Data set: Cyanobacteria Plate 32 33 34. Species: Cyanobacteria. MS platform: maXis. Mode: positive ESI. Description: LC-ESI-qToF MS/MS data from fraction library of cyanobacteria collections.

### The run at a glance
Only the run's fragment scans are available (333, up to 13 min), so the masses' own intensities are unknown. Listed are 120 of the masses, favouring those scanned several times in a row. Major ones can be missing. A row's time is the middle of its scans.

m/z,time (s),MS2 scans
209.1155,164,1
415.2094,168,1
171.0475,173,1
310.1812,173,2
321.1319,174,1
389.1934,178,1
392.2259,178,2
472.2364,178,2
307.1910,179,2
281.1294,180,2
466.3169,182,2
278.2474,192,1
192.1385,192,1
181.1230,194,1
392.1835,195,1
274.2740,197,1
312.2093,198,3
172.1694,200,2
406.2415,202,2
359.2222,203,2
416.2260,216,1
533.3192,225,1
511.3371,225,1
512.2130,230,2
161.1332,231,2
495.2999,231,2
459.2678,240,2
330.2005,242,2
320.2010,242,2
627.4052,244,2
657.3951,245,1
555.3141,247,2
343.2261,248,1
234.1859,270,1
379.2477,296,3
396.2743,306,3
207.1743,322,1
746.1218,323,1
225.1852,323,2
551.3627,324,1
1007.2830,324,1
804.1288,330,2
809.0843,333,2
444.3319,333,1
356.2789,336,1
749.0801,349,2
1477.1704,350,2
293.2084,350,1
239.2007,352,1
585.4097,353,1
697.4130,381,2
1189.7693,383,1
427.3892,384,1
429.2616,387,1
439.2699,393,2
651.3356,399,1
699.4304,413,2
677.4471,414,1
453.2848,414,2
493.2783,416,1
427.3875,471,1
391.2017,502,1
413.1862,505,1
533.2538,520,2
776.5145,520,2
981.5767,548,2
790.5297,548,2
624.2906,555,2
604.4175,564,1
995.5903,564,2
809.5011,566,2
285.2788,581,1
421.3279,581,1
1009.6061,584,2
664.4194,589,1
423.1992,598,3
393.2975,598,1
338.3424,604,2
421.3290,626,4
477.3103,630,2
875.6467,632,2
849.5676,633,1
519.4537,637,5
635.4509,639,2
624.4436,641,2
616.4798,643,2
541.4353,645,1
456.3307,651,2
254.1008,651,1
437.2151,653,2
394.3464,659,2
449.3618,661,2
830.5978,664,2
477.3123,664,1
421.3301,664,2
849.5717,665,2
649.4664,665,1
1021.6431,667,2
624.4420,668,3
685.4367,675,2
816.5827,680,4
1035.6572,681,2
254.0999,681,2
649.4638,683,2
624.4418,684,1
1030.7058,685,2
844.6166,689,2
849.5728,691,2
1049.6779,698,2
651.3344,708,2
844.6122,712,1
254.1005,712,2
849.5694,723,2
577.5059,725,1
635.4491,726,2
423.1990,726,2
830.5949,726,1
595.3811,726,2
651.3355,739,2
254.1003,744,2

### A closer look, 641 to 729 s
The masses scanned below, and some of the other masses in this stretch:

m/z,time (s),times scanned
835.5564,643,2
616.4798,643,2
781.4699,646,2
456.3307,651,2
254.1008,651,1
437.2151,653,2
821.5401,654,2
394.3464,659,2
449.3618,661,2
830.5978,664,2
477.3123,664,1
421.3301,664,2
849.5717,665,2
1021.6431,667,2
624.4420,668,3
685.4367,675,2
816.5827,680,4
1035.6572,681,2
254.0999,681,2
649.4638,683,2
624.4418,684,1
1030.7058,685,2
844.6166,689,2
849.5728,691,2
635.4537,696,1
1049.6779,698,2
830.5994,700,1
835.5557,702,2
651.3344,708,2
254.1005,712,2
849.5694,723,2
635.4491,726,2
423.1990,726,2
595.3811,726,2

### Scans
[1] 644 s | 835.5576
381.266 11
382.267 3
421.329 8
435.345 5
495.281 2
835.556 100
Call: Best ion formula, uncertain: C47H79O12+.
Peak formulas, by exact mass:
- 381.266 C22H37O5+
- 421.329 C26H45O4+
- 435.345 C27H47O4+
- 495.281 C23H43O11+
- 835.556 C47H79O12+ (precursor)

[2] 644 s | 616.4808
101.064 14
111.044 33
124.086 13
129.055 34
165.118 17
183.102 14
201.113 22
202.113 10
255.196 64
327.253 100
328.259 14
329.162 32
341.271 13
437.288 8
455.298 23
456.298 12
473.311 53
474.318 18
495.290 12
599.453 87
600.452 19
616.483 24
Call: Ion C34H66NO8+, likely [M+NH4]+ of C34H62O8; structure open. Likely class: Fatty Acyls.
Peak formulas, by exact mass:
- 111.044 C6H7O2+
- 129.055 C6H9O3+
- 183.102 C10H15O3+
- 201.113 C10H17O4+
- 255.196 C15H27O3+
- 327.253 C19H35O4+
- 341.271 C20H37O4+
- 473.311 C25H45O8+
- 599.453 C34H63O8+
- 616.483 C34H66NO8+ (precursor)

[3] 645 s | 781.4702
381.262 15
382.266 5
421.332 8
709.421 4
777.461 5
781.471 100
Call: Best ion formula, uncertain: C40H70NaO13+.
Peak formulas, by exact mass:
- 421.332 C26H45O4+
- 781.471 C40H70NaO13+ (precursor)

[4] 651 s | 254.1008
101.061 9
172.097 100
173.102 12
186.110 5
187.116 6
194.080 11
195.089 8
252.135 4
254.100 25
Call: Ion C10H17NNaO5+, likely [M+Na]+ of C10H17NO5; structure open. Likely class: Carboxylic acids and derivatives.
Ranked candidates for C10H17NO5 [M+Na]+:
- 2-[acetyl(2-acetyloxyethyl)amino]ethyl acetate, CC(=O)OCCN(CCOC(C)=O)C(C)=O 0.42
- (2-acetamido-3-acetyloxybutyl) acetate, CC(=O)NC(COC(C)=O)C(C)OC(C)=O 0.04
- CC(=O)OCC(COC(C)=O)N(C)C(C)=O (in silico) 0.03
- none of these 0.51
Peak formulas, by exact mass:
- 101.061 C5H9O2+
- 172.097 C8H14NO3+
- 194.080 C8H13NNaO3+
- 254.100 C10H17NNaO5+ (precursor)

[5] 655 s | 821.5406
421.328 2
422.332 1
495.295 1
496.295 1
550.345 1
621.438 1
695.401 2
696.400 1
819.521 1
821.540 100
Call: Best ion formula, uncertain: C46H77O12+. This ion alone may not settle the call.

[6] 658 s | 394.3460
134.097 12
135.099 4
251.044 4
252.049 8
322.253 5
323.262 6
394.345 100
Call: Tentatively DODPA, CC(C)(C)CC(C)(C)c1ccc(Nc2ccc(C(C)(C)CC(C)(C)C)cc2)cc1 (C28H43N, [M+H]+). Likely class: Benzene and substituted derivatives.
Ranked candidates for C28H43N [M+H]+:
- DODPA, CC(C)(C)CC(C)(C)c1ccc(Nc2ccc(C(C)(C)CC(C)(C)C)cc2)cc1 0.67
- CCCCCC(C)(C)c1ccc(Nc2ccc(C(C)(C)CCCCC)cc2)cc1 0.12
- CCC(C)(C)C(C)(C)c1ccc(Nc2ccc(C(C)(C)C(C)(C)CC)cc2)cc1 0.04
- none of these 0.17
Peak formulas, by exact mass:
- 134.097 C9H12N+
- 322.253 C23H32N+
- 323.262 C23H33N+•
- 394.345 C28H44N+ (precursor)

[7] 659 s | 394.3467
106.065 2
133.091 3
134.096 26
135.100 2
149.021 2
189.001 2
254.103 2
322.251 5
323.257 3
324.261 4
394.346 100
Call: Tentatively DODPA, CC(C)(C)CC(C)(C)c1ccc(Nc2ccc(C(C)(C)CC(C)(C)C)cc2)cc1 (C28H43N, [M+H]+). Likely class: Benzene and substituted derivatives. This scan alone may not settle the call.
Ranked candidates for C28H43N [M+H]+:
- DODPA, CC(C)(C)CC(C)(C)c1ccc(Nc2ccc(C(C)(C)CC(C)(C)C)cc2)cc1 0.55
- CCC(C)CC(C)(C)c1ccc(Nc2ccc(C(C)(C)CC(C)(C)C)cc2)cc1 0.13
- CC(C)CCC(C)(C)c1ccc(Nc2ccc(C(C)(C)CC(C)(C)C)cc2)cc1 0.03
- none of these 0.29
Peak formulas, by exact mass:
- 106.065 C7H8N+
- 134.096 C9H12N+
- 322.251 C23H32N+
- 394.346 C28H44N+ (precursor)

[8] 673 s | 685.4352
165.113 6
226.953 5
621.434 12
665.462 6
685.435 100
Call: Best ion formula, uncertain: C42H63NaO4P+. This ion alone may not settle the call.

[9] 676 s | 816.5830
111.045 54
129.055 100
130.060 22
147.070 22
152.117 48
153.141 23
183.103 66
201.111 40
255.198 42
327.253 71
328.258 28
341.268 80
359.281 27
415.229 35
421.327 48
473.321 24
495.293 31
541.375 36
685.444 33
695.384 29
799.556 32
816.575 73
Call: Losses from the precursor: NH3 to 799.556. By mass alone: 129.055 C6H9O3+, 111.045 C6H7O2+.

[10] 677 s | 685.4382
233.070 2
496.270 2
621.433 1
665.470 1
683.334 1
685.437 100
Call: Best ion formula, uncertain: C42H63NaO4P+. This ion alone may not settle the call.

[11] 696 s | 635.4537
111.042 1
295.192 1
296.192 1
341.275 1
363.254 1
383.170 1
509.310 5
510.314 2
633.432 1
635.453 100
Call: Ion C35H64NaO8+, likely [M+Na]+ of C35H64O8; structure open. Likely class: Fatty Acyls.
Peak formulas, by exact mass:
- 111.042 C4H8NaO2+
- 363.254 C22H35O4+
- 383.170 C17H28NaO8+
- 509.310 C26H46NaO8+
- 635.453 C35H64NaO8+ (precursor)

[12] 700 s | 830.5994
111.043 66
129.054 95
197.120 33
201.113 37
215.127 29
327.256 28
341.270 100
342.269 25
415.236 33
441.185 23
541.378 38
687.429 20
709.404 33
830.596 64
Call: Best ion formula, uncertain: C45H84NO12+.
Peak formulas, by exact mass:
- 129.054 C6H9O3+
- 197.120 C14H15N+•
- 201.113 C10H17O4+
- 215.127 C11H19O4+
- 327.256 C22H33NO+•
- 415.236 C24H33NO5+•
- 687.429 C36H63O12+
- 830.596 C45H84NO12+ (precursor)

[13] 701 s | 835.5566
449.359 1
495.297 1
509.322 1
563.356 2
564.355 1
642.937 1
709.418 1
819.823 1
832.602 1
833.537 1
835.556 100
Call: Best ion formula, uncertain: C45H80NaO12+. This ion alone may not settle the call.

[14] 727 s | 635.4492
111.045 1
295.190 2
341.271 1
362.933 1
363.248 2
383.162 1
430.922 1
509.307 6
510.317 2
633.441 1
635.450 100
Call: Ion C35H64NaO8+, likely [M+Na]+ of C35H64O8; structure open. Likely class: Fatty Acyls.
Peak formulas, by exact mass:
- 295.190 C17H27O4+
- 341.271 C20H37O4+
- 363.248 C20H36NaO4+
- 509.307 C26H46NaO8+
- 635.450 C35H64NaO8+ (precursor)

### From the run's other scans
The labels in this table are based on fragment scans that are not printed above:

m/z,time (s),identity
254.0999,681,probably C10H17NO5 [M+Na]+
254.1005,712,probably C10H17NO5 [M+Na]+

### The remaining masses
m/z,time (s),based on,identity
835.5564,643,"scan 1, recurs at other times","tentatively C47H79O12+ (perhaps background, or a peak's tail)"
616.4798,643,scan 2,probably C34H62O8 [M+NH4]+
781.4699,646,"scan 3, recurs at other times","tentatively C40H70NaO13+ (perhaps background, or a peak's tail)"
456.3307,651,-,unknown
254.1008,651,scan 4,probably C10H17NO5 [M+Na]+
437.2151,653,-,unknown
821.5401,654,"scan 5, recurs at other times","tentatively C46H77O12+ (perhaps background, or a peak's tail)"
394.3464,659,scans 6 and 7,"tentatively DODPA, C28H43N [M+H]+, usually a lab contaminant"
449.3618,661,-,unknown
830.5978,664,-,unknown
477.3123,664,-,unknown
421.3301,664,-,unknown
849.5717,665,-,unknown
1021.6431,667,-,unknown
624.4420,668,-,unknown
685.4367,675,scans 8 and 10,tentatively C42H63NaO4P+
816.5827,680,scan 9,unknown
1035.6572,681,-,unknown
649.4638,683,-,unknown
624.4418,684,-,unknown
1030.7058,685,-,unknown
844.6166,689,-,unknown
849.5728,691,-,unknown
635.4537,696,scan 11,probably C35H64O8 [M+Na]+
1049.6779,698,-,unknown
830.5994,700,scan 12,tentatively C45H84NO12+
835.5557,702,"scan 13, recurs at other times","tentatively C45H80NaO12+ (perhaps background, or a peak's tail)"
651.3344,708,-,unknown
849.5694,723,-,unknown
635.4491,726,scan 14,probably C35H64O8 [M+Na]+
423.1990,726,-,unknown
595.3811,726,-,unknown